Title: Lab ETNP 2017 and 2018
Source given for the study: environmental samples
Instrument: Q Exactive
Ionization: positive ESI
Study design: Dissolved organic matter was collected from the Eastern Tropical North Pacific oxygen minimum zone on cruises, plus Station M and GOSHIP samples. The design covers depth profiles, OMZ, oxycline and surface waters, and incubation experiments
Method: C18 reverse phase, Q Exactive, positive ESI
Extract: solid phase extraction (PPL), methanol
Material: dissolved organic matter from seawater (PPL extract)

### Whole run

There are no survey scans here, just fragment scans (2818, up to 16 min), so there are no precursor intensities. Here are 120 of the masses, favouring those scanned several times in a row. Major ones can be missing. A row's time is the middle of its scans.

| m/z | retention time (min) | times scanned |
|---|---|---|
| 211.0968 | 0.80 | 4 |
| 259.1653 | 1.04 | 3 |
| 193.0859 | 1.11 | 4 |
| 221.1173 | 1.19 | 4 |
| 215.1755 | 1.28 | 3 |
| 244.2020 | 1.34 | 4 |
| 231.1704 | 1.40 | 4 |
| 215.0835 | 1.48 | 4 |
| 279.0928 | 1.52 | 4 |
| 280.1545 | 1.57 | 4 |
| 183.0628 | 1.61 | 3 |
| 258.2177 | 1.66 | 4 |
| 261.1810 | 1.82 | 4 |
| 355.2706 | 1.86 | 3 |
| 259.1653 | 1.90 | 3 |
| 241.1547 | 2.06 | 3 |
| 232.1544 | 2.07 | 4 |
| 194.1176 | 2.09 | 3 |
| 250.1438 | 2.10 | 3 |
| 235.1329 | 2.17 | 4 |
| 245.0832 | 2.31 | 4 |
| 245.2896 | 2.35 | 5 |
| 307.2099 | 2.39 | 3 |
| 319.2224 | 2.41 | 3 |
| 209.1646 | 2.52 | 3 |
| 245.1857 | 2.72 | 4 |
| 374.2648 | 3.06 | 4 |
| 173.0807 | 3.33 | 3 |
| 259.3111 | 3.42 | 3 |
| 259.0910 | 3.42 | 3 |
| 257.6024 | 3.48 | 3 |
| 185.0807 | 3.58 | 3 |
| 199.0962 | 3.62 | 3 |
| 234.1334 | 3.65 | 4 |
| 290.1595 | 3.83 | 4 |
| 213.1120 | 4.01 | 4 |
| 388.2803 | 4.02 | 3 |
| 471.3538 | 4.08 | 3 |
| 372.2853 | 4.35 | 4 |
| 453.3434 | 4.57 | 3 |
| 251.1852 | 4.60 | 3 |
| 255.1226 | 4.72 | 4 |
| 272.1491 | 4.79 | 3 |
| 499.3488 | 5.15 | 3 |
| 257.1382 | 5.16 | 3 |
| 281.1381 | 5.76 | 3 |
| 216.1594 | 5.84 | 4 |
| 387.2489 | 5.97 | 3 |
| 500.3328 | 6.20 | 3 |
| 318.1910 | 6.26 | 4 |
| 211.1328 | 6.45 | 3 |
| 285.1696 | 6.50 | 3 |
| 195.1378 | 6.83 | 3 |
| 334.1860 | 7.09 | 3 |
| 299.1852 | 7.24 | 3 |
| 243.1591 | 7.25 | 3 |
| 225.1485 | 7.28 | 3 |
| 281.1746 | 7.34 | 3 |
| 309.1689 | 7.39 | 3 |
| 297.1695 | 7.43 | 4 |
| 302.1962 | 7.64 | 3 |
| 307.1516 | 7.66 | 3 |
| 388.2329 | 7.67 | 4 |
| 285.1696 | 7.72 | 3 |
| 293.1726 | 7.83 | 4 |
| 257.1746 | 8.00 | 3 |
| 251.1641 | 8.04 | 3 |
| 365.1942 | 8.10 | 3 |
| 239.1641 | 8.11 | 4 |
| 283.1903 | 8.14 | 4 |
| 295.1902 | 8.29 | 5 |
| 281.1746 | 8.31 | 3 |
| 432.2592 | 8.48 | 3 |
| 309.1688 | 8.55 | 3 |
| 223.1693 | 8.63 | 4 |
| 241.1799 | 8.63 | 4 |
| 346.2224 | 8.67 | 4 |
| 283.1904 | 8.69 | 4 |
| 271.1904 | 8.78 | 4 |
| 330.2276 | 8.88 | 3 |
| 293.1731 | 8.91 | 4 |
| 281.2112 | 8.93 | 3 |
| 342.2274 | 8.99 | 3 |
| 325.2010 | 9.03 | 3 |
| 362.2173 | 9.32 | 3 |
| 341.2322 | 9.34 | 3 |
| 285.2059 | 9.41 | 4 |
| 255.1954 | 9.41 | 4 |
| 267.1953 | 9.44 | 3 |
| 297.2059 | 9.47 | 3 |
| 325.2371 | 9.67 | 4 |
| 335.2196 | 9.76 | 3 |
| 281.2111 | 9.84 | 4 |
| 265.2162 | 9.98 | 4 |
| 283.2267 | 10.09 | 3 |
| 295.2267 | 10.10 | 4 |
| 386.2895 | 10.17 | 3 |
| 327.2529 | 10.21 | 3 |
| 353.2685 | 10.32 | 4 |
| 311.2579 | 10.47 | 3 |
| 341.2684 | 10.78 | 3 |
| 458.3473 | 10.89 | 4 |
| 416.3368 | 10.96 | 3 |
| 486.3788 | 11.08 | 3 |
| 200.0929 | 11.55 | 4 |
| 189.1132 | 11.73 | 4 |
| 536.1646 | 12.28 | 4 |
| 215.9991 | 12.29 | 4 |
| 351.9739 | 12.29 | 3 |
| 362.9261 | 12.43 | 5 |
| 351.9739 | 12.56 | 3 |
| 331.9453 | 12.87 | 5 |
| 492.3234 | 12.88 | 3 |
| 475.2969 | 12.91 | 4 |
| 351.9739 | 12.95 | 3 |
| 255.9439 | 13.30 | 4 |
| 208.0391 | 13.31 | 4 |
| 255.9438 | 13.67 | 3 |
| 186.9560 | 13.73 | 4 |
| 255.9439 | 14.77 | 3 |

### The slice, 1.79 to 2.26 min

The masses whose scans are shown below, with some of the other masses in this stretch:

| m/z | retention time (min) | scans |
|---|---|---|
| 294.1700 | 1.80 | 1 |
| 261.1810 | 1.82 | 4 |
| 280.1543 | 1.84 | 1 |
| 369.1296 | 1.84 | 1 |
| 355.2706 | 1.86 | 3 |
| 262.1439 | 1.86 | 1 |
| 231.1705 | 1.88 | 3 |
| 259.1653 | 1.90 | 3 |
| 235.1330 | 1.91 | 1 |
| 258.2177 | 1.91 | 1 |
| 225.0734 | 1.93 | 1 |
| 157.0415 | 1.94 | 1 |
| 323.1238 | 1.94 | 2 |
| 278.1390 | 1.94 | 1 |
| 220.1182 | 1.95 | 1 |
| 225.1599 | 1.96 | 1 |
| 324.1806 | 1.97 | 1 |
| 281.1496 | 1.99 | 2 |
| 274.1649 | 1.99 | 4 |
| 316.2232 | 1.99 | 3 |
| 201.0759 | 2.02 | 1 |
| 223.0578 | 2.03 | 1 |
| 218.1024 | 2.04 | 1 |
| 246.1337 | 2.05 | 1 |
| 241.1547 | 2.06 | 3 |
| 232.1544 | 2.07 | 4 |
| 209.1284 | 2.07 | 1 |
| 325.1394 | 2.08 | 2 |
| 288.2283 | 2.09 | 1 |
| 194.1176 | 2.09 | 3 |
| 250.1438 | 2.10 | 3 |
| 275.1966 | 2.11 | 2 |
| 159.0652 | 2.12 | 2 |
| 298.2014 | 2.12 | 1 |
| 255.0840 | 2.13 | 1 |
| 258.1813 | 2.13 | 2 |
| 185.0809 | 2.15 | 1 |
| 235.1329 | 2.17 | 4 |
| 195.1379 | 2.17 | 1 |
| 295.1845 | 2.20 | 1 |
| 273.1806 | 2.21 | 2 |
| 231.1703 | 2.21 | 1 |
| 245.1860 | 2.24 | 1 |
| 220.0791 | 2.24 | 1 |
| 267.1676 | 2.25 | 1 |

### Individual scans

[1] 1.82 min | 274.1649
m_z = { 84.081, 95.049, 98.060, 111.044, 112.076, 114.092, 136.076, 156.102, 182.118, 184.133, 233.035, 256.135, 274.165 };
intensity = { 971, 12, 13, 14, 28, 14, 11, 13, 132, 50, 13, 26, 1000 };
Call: The ion is C13H24NO5+. Another ion of the same compound would help confirm this.
Assigned peaks: 274.165 = C13H24NO5+ precursor | 184.133 = C10H18NO2+ (C3H6O3 lost) | 182.118 = C10H16NO2+ (C3H8O3 lost) | 84.081 = C5H10N+

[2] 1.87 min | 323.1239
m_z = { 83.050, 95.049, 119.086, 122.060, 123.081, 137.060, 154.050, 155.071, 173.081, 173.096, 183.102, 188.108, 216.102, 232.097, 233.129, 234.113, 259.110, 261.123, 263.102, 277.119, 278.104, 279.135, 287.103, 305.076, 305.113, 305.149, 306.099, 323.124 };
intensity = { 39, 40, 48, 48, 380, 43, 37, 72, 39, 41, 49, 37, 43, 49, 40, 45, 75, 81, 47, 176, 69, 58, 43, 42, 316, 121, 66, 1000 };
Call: Ion formula probably C15H19N2O6+.
Assigned peaks: 323.124 = C15H19N2O6+ precursor | 305.113 = C15H17N2O5+ (H2O lost) | 287.103 = C15H15N2O4+ (2 H2O lost) | 277.119 = C14H17N2O4+ (CH2O2 lost) | 263.102 = C13H15N2O4+ (C2H4O2 lost) | 261.123 = C14H17N2O3+ (CH2O3 lost) | 234.113 = C13H16NO3+ (C2H3NO3 lost) | 232.097 = C13H14NO3+ (C2H5NO3 lost) | 216.102 = C13H14NO2+ | 188.108 = C12H14NO+ | 183.102 = C10H15O3+ | 173.096 = C12H13O+ | 173.081 = C8H13O4+ | 155.071 = C8H11O3+ | 154.050 = C7H8NO3+ | 137.060 = C8H9O2+ | 122.060 = C7H8NO+ | 119.086 = C9H11+ | 95.049 = C6H7O+ | 83.050 = C5H7O+

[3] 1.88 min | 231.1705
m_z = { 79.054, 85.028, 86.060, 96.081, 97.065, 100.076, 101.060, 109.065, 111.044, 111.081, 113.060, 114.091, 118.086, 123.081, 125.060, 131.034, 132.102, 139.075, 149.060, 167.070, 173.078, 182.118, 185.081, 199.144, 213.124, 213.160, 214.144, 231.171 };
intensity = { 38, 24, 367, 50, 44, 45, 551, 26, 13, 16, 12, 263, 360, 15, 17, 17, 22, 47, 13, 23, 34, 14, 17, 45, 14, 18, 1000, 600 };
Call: Ion C11H23N2O3+, likely [M+H]+ of C11H22N2O3; structure open. Class: Carboxylic acids and derivatives.
Chance of each structure for C11H22N2O3 [M+H]+: methyl 4-(6-aminohexanoylamino)butanoate, COC(=O)CCCNC(=O)CCCCCN, p=0.10 | 4-(7-aminoheptanoylamino)butanoic acid, NCCCCCCC(=O)NCCCC(=O)O, p=0.04 | 2-(6-aminohexanoylamino)-3-methylbutanoic acid, CC(C)C(NC(=O)CCCCCN)C(=O)O, p=0.03 | none of these, p=0.83
Assigned peaks: 231.171 = C11H23N2O3+ precursor | 214.144 = C11H20NO3+ (NH3 lost) | 199.144 = C10H19N2O2+ (CH4O lost) | 139.075 = C8H11O2+ | 118.086 = C5H12NO2+ | 114.091 = C6H12NO+ | 101.060 = C5H9O2+ | 100.076 = C5H10NO+ | 97.065 = C6H9O+ | 96.081 = C6H10N+ | 86.060 = C4H8NO+

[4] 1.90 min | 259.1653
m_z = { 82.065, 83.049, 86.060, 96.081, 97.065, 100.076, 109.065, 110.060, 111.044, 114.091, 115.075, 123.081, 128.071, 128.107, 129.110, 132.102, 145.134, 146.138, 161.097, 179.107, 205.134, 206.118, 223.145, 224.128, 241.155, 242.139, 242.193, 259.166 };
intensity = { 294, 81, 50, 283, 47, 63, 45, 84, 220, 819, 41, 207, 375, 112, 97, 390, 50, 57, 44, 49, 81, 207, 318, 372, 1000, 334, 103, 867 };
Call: Ion C12H23N2O4+, likely [M+H]+ of C12H22N2O4; structure open.
Assigned peaks: 259.166 = C12H23N2O4+ precursor | 242.139 = C12H20NO4+ (NH3 lost) | 241.155 = C12H21N2O3+ (H2O lost) | 224.128 = C12H18NO3+ (H2O + NH3 lost) | 223.145 = C12H19N2O2+ (2 H2O lost) | 206.118 = C12H16NO2+ (2 H2O + NH3 lost) | 205.134 = C12H17N2O+ (3 H2O lost) | 179.107 = C11H15O2+ | 161.097 = C11H13O+ | 145.134 = C7H17N2O+ | 132.102 = C6H14NO2+ | 128.107 = C7H14NO+ | 128.071 = C6H10NO2+ | 115.075 = C6H11O2+ | 114.091 = C6H12NO+ | 111.044 = C6H7O2+ | 110.060 = C6H8NO+ | 109.065 = C7H9O+ | 100.076 = C5H10NO+ | 97.065 = C6H9O+ | 96.081 = C6H10N+ | 86.060 = C4H8NO+ | 83.049 = C5H7O+ | 82.065 = C5H8N+

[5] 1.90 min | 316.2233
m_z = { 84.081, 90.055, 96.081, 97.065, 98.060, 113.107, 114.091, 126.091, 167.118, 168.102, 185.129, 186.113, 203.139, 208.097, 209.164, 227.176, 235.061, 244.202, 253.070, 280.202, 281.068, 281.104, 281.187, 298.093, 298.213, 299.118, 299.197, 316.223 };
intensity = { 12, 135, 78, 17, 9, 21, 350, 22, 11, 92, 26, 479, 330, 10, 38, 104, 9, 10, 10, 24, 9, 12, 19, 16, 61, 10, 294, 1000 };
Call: Ion C15H30N3O4+, likely [M+H]+ of C15H29N3O4; structure open. Class: Carboxylic acids and derivatives.
Chance of each structure for C15H29N3O4 [M+H]+: NCCCCCC(=O)NCCCCCC(=O)NCCC(=O)O (in silico), p=0.21 | none of these, p=0.79
Assigned peaks: 316.223 = C15H30N3O4+ precursor | 299.197 = C15H27N2O4+ (NH3 lost) | 298.213 = C15H28N3O3+ (H2O lost) | 280.202 = C15H26N3O2+ (2 H2O lost) | 227.176 = C12H23N2O2+ (C3H7NO2 lost) | 209.164 = C12H21N2O+ | 203.139 = C9H19N2O3+ | 186.113 = C9H16NO3+ | 185.129 = C9H17N2O2+ | 168.102 = C9H14NO2+ | 126.091 = C7H12NO+ | 114.091 = C6H12NO+ | 113.107 = C6H13N2+ | 96.081 = C6H10N+ | 90.055 = C3H8NO2+

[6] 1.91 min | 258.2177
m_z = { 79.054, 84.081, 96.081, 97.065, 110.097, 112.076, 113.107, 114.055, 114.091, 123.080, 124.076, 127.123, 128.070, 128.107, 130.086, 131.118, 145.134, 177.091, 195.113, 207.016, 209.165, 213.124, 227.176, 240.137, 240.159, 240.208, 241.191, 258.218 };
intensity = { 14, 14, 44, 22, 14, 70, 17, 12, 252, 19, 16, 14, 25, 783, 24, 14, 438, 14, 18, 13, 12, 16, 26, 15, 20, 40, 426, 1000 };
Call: Tentatively 6-amino-N-[6-(methylamino)-6-oxohexyl]hexanamide, CNC(=O)CCCCCNC(=O)CCCCCN (C13H27N3O2, [M+H]+).
Chance of each structure for C13H27N3O2 [M+H]+: 6-amino-N-[6-(methylamino)-6-oxohexyl]hexanamide, CNC(=O)CCCCCNC(=O)CCCCCN, p=0.56 | none of these, p=0.44
Assigned peaks: 258.218 = C13H28N3O2+ precursor | 241.191 = C13H25N2O2+ (NH3 lost) | 240.208 = C13H26N3O+ (H2O lost) | 145.134 = C7H17N2O+ | 128.107 = C7H14NO+ | 114.091 = C6H12NO+ | 112.076 = C6H10NO+ | 96.081 = C6H10N+

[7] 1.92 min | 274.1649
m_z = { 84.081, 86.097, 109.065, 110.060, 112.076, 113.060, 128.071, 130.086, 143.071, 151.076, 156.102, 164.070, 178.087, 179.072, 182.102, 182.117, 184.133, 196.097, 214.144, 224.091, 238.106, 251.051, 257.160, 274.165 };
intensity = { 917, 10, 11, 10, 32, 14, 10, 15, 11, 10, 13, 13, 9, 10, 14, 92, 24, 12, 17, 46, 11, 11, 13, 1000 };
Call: The ion is C13H24NO5+. Another ion of the same compound would help confirm this.
Assigned peaks: 274.165 = C13H24NO5+ precursor | 182.117 = C10H16NO2+ (C3H8O3 lost) | 84.081 = C5H10N+

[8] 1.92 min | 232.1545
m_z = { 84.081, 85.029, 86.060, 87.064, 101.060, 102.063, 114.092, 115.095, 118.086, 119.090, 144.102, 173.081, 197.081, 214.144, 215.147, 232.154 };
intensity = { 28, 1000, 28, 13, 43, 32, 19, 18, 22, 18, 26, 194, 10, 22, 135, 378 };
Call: Fragments are those of a acylcarnitine. Mass fits CAR 4:0, C11H21NO4, as [M+H]+. Branching and the place of the chain on the backbone are not determined.
Assigned peaks: 232.154 = C11H22NO4+ precursor | 173.081 = C8H13O4+ (C3H9N lost) | 101.060 = C5H9O2+ | 85.029 = C4H5O2+

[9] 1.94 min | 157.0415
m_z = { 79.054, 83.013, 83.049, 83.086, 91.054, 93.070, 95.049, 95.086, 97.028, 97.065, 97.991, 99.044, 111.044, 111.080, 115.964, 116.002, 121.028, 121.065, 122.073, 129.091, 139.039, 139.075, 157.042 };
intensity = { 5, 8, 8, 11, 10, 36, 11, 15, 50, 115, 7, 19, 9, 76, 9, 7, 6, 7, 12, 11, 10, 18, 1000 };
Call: By mass alone: 121.065 C8H9O+, 97.065 C6H9O+, 95.049 C6H7O+, 93.070 C7H9+, 91.054 C7H7+, 83.049 C5H7O+.

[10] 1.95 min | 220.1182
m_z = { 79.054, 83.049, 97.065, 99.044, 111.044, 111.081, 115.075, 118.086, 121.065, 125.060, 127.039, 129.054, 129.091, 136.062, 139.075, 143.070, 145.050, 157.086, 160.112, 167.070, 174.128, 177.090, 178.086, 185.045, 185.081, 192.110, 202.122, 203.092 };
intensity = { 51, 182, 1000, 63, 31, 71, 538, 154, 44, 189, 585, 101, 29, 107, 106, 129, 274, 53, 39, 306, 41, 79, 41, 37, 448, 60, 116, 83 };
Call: Ion C9H18NO5+, likely [M+NH4]+ of C9H14O5; structure open.
Assigned peaks: 203.092 = C9H15O5+ (NH3 lost) | 185.081 = C9H13O4+ (H2O + NH3 lost) | 167.070 = C9H11O3+ (2 H2O + NH3 lost) | 157.086 = C8H13O3+ (CH5NO2 lost) | 145.050 = C6H9O4+ (C3H9NO lost) | 143.070 = C7H11O3+ (C2H7NO2 lost) | 139.075 = C8H11O2+ | 129.054 = C6H9O3+ (C3H9NO2 lost) | 127.039 = C6H7O3+ | 125.060 = C7H9O2+ | 121.065 = C8H9O+ | 115.075 = C6H11O2+ | 111.081 = C7H11O+ | 99.044 = C5H7O2+ | 97.065 = C6H9O+ | 83.049 = C5H7O+ | 79.054 = C6H7+

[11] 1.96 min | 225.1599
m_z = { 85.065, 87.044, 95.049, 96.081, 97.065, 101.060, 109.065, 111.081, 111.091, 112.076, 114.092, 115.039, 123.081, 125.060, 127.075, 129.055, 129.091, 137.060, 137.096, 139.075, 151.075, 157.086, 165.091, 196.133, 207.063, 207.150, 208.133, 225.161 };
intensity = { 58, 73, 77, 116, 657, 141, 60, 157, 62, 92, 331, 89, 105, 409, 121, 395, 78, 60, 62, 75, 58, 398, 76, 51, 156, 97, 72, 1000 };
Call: Ion formula probably C12H21N2O2+.
Assigned peaks: 225.161 = C12H21N2O2+ precursor | 208.133 = C12H18NO2+ (NH3 lost) | 207.150 = C12H19N2O+ (H2O lost) | 196.133 = C11H18NO2+ (CH3N lost) | 165.091 = C10H13O2+ (C2H8N2 lost) | 151.075 = C9H11O2+ (C3H10N2 lost) | 139.075 = C8H11O2+ (C4H10N2 lost) | 137.060 = C8H9O2+ (C4H12N2 lost) | 129.091 = C7H13O2+ (C5H8N2 lost) | 127.075 = C7H11O2+ (C5H10N2 lost) | 125.060 = C7H9O2+ | 114.092 = C6H12NO+ | 112.076 = C6H10NO+ | 111.091 = C6H11N2+ | 111.081 = C7H11O+ | 109.065 = C7H9O+ | 101.060 = C5H9O2+ | 97.065 = C6H9O+ | 96.081 = C6H10N+ | 95.049 = C6H7O+ | 87.044 = C4H7O2+ | 85.065 = C5H9O+

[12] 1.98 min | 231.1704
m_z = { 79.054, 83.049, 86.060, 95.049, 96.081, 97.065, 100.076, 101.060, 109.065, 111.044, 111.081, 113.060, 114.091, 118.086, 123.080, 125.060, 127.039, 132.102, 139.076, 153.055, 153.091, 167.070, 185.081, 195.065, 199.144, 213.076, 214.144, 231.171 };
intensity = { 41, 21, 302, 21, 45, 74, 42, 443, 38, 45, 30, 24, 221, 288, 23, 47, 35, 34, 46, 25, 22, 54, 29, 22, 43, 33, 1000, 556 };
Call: Ion C11H23N2O3+, likely [M+H]+ of C11H22N2O3; structure open. Class: Carboxylic acids and derivatives.
Chance of each structure for C11H22N2O3 [M+H]+: methyl 4-(6-aminohexanoylamino)butanoate, COC(=O)CCCNC(=O)CCCCCN, p=0.10 | 4-(7-aminoheptanoylamino)butanoic acid, NCCCCCCC(=O)NCCCC(=O)O, p=0.04 | 2-(6-aminohexanoylamino)-3-methylbutanoic acid, CC(C)C(NC(=O)CCCCCN)C(=O)O, p=0.03 | none of these, p=0.83
Assigned peaks: 231.171 = C11H23N2O3+ precursor | 214.144 = C11H20NO3+ (NH3 lost) | 199.144 = C10H19N2O2+ (CH4O lost) | 139.076 = C8H11O2+ | 125.060 = C7H9O2+ | 118.086 = C5H12NO2+ | 114.091 = C6H12NO+ | 111.044 = C6H7O2+ | 101.060 = C5H9O2+ | 100.076 = C5H10NO+ | 97.065 = C6H9O+ | 96.081 = C6H10N+ | 86.060 = C4H8NO+ | 79.054 = C6H7+

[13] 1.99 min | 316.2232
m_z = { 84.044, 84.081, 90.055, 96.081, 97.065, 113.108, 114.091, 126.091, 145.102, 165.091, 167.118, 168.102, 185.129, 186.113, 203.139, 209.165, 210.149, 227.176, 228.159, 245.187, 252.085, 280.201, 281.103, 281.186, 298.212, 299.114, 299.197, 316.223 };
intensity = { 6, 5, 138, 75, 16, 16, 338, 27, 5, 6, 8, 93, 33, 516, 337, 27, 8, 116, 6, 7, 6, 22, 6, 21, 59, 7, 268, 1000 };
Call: Ion C15H30N3O4+, likely [M+H]+ of C15H29N3O4; structure open. Class: Carboxylic acids and derivatives.
Chance of each structure for C15H29N3O4 [M+H]+: NCCCCCC(=O)NCCCCCC(=O)NCCC(=O)O (in silico), p=0.21 | none of these, p=0.79
Assigned peaks: 316.223 = C15H30N3O4+ precursor | 299.197 = C15H27N2O4+ (NH3 lost) | 298.212 = C15H28N3O3+ (H2O lost) | 281.186 = C15H25N2O3+ (H2O + NH3 lost) | 227.176 = C12H23N2O2+ (C3H7NO2 lost) | 209.165 = C12H21N2O+ | 203.139 = C9H19N2O3+ | 186.113 = C9H16NO3+ | 185.129 = C9H17N2O2+ | 168.102 = C9H14NO2+ | 126.091 = C7H12NO+ | 114.091 = C6H12NO+ | 96.081 = C6H10N+ | 90.055 = C3H8NO2+

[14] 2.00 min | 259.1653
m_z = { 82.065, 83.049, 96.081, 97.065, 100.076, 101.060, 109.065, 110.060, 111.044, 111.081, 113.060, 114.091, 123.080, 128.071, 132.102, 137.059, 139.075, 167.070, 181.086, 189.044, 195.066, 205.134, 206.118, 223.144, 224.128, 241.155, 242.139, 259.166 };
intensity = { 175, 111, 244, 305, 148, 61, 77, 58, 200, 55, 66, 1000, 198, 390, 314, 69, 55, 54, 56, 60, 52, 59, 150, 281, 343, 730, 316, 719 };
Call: The ion is C12H23N2O4+.
Assigned peaks: 259.166 = C12H23N2O4+ precursor | 242.139 = C12H20NO4+ (NH3 lost) | 241.155 = C12H21N2O3+ (H2O lost) | 224.128 = C12H18NO3+ (H2O + NH3 lost) | 223.144 = C12H19N2O2+ (2 H2O lost) | 206.118 = C12H16NO2+ (2 H2O + NH3 lost) | 205.134 = C12H17N2O+ (3 H2O lost) | 181.086 = C10H13O3+ | 167.070 = C9H11O3+ | 139.075 = C8H11O2+ | 137.059 = C8H9O2+ | 132.102 = C6H14NO2+ | 128.071 = C6H10NO2+ | 114.091 = C6H12NO+ | 113.060 = C6H9O2+ | 111.081 = C7H11O+ | 111.044 = C6H7O2+ | 110.060 = C6H8NO+ | 109.065 = C7H9O+ | 101.060 = C5H9O2+ | 100.076 = C5H10NO+ | 97.065 = C6H9O+ | 96.081 = C6H10N+ | 83.049 = C5H7O+ | 82.065 = C5H8N+

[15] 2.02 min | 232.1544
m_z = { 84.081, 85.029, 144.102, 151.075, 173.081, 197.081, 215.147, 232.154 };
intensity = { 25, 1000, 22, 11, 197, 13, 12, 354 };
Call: Level 3: CAR 4:0 | C11H21NO4 | [M+H]+.
Assigned peaks: 232.154 = C11H22NO4+ precursor | 173.081 = C8H13O4+ (C3H9N lost) | 85.029 = C4H5O2+

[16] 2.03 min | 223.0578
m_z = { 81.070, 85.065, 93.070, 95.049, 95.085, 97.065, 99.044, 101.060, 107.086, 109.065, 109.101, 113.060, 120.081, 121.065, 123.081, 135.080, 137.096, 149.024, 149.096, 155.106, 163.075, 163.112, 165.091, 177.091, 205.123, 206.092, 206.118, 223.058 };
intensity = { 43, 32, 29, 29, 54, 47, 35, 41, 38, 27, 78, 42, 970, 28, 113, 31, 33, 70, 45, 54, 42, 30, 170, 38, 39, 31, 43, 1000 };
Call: By mass alone: 95.085 C7H11+.

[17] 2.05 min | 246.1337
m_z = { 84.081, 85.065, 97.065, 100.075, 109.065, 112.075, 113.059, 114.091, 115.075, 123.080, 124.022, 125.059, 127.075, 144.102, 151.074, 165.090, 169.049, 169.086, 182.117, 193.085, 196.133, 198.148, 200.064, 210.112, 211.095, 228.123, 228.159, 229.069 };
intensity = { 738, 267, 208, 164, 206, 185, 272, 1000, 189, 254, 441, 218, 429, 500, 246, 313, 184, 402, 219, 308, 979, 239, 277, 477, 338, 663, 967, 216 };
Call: Ion C11H20NO5+, likely [M+H]+ of C11H19NO5; structure open.
Assigned peaks: 228.123 = C11H18NO4+ (H2O lost) | 210.112 = C11H16NO3+ (2 H2O lost) | 182.117 = C10H16NO2+ (CH2O2 + H2O lost) | 169.086 = C9H13O3+ (C2H7NO2 lost) | 169.049 = C8H9O4+ | 165.090 = C10H13O2+ | 151.074 = C9H11O2+ | 144.102 = C7H14NO2+ | 127.075 = C7H11O2+ | 125.059 = C7H9O2+ | 115.075 = C6H11O2+ | 114.091 = C6H12NO+ | 113.059 = C6H9O2+ | 112.075 = C6H10NO+ | 109.065 = C7H9O+ | 100.075 = C5H10NO+ | 97.065 = C6H9O+ | 85.065 = C5H9O+ | 84.081 = C5H10N+

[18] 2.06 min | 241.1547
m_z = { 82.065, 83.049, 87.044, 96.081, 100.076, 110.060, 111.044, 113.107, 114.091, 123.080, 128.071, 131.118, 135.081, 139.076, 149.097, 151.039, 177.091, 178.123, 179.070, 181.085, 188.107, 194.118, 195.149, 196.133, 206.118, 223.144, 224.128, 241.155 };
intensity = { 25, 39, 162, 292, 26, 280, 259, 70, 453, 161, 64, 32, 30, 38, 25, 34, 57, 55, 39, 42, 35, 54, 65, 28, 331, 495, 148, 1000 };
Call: The ion is C12H21N2O3+.
Assigned peaks: 241.155 = C12H21N2O3+ precursor | 224.128 = C12H18NO3+ (NH3 lost) | 223.144 = C12H19N2O2+ (H2O lost) | 206.118 = C12H16NO2+ (H2O + NH3 lost) | 196.133 = C11H18NO2+ (CH3NO lost) | 195.149 = C11H19N2O+ (CH2O2 lost) | 194.118 = C11H16NO2+ (CH5NO lost) | 188.107 = C12H14NO+ (2 H2O + NH3 lost) | 181.085 = C10H13O3+ (C2H8N2 lost) | 178.123 = C11H16NO+ (CH5NO2 lost) | 177.091 = C11H13O2+ | 149.097 = C10H13O+ (C2H8N2O2 lost) | 139.076 = C8H11O2+ | 135.081 = C9H11O+ | 131.118 = C6H15N2O+ | 128.071 = C6H10NO2+ | 114.091 = C6H12NO+ | 113.107 = C6H13N2+ | 111.044 = C6H7O2+ | 110.060 = C6H8NO+ | 100.076 = C5H10NO+ | 96.081 = C6H10N+ | 87.044 = C4H7O2+ | 83.049 = C5H7O+ | 82.065 = C5H8N+

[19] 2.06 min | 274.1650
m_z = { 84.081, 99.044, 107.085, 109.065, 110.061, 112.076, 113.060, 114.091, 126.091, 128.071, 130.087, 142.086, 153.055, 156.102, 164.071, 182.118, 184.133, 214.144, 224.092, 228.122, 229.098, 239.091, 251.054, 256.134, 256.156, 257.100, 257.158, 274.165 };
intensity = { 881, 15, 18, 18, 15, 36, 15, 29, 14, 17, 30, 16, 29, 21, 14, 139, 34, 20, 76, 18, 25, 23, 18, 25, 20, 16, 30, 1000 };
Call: C13H24NO5+ fits the precursor's mass; [M+H]+ of C13H23NO5. Structure not assigned.
Assigned peaks: 274.165 = C13H24NO5+ precursor | 182.118 = C10H16NO2+ (C3H8O3 lost) | 112.076 = C6H10NO+ | 84.081 = C5H10N+

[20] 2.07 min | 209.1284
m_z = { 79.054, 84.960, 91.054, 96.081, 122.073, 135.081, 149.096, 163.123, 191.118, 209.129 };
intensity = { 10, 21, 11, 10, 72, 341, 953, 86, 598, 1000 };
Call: The ion is C11H17N2O2+.
Assigned peaks: 209.129 = C11H17N2O2+ precursor | 191.118 = C11H15N2O+ (H2O lost) | 163.123 = C10H15N2+ (CH2O2 lost) | 149.096 = C10H13O+ (CH4N2O lost) | 135.081 = C9H11O+ (C2H6N2O lost)

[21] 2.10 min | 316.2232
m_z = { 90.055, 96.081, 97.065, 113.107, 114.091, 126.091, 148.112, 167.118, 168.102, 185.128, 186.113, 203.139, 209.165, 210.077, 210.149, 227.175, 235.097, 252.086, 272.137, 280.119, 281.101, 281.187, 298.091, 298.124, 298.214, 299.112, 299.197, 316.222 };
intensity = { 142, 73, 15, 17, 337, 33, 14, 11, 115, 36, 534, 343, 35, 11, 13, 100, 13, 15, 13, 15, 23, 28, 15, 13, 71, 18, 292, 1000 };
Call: Ion C15H30N3O4+, likely [M+H]+ of C15H29N3O4; structure open. Class: Carboxylic acids and derivatives.
Chance of each structure for C15H29N3O4 [M+H]+: NCCCCCC(=O)NCCCCCC(=O)NCCC(=O)O (in silico), p=0.21 | none of these, p=0.79
Assigned peaks: 316.222 = C15H30N3O4+ precursor | 299.197 = C15H27N2O4+ (NH3 lost) | 281.187 = C15H25N2O3+ (H2O + NH3 lost) | 227.175 = C12H23N2O2+ (C3H7NO2 lost) | 209.165 = C12H21N2O+ | 203.139 = C9H19N2O3+ | 186.113 = C9H16NO3+ | 185.128 = C9H17N2O2+ | 168.102 = C9H14NO2+ | 126.091 = C7H12NO+ | 114.091 = C6H12NO+ | 96.081 = C6H10N+ | 90.055 = C3H8NO2+

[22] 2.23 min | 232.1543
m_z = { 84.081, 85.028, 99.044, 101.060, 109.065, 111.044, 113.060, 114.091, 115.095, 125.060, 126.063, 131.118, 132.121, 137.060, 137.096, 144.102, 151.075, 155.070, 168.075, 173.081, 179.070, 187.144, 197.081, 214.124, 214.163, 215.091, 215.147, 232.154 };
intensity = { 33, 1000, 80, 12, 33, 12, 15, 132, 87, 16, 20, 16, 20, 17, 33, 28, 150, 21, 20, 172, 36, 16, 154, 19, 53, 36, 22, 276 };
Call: Lipid: CAR 4:0 (C11H21NO4, [M+H]+).
Assigned peaks: 232.154 = C11H22NO4+ precursor | 173.081 = C8H13O4+ (C3H9N lost) | 151.075 = C9H11O2+ | 114.091 = C6H12NO+ | 99.044 = C5H7O2+ | 85.028 = C4H5O2+

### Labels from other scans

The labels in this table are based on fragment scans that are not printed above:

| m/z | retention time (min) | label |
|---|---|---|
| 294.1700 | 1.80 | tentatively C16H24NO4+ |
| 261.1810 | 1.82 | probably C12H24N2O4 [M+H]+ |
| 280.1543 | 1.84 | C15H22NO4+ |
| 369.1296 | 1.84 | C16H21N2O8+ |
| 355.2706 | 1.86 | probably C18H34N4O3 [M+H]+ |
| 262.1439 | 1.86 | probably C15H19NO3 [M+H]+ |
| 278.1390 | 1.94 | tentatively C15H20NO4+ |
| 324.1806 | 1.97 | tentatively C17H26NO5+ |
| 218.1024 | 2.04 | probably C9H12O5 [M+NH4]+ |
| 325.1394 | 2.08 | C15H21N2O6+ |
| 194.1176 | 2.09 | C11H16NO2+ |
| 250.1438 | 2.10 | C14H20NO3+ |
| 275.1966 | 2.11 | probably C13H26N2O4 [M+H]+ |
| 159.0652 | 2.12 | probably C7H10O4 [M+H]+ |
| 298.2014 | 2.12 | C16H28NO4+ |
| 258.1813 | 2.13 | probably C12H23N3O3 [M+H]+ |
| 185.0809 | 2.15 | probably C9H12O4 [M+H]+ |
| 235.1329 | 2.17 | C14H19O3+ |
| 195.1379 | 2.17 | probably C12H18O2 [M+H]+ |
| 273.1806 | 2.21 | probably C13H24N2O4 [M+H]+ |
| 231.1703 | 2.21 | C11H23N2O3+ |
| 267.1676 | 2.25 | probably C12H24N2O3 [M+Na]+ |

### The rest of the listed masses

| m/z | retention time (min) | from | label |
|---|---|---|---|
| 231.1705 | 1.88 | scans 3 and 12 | probably C11H22N2O3 [M+H]+ |
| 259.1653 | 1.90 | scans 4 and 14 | probably C12H22N2O4 [M+H]+ |
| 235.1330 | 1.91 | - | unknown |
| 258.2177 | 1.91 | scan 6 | tentatively 6-amino-N-[6-(methylamino)-6-oxohexyl]hexanamide, C13H27N3O2 [M+H]+, usually a lab contaminant |
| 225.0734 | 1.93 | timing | probably [M+Na]+ of the molecule that gives 220.1182 (C9H14O5) |
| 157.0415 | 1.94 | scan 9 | unknown |
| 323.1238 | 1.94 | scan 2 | tentatively C15H19N2O6+ |
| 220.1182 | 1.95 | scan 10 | probably C9H14O5 [M+NH4]+ |
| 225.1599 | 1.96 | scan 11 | tentatively C12H21N2O2+ |
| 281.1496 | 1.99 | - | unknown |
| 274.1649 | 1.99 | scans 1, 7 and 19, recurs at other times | probably C13H23NO5 [M+H]+ (perhaps background, or a peak's tail) |
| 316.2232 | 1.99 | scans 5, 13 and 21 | probably C15H29N3O4 [M+H]+ |
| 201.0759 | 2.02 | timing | probably [M+H]+ of the molecule that gives 218.1024 (C9H12O5) |
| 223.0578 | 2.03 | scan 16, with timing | probably [M+Na]+ of the molecule that gives 218.1024 (C9H12O5) |
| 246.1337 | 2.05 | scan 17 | probably C11H19NO5 [M+H]+ |
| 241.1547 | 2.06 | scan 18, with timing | probably [M+H-NH3]+ of the molecule that gives 258.1813 (C12H23N3O3) |
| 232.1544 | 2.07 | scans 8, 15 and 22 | CAR 4:0, C11H21NO4 [M+H]+ |
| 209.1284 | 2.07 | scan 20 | C11H17N2O2+ |
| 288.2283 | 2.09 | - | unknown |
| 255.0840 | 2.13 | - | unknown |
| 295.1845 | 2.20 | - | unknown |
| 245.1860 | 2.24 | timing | probably [M+H]+ of the molecule that gives 267.1676 (C12H24N2O3) |
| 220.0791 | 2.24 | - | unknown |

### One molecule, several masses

- At 1.95 min, 2 masses probably come from one molecule, C9H14O5: 220.1182 [M+NH4]+ and 225.0734 [M+Na]+.
- At 2.04 min, 3 masses probably come from one molecule, C9H12O5: 218.1024 [M+NH4]+, 201.0759 [M+H]+ and 223.0578 [M+Na]+.
- At 2.13 min, 2 masses probably come from one molecule, C12H23N3O3: 258.1813 [M+H]+ and 241.1547 [M+H-NH3]+.
- At 2.25 min, 2 masses probably come from one molecule, C12H24N2O3: 267.1676 [M+Na]+ and 245.1860 [M+H]+.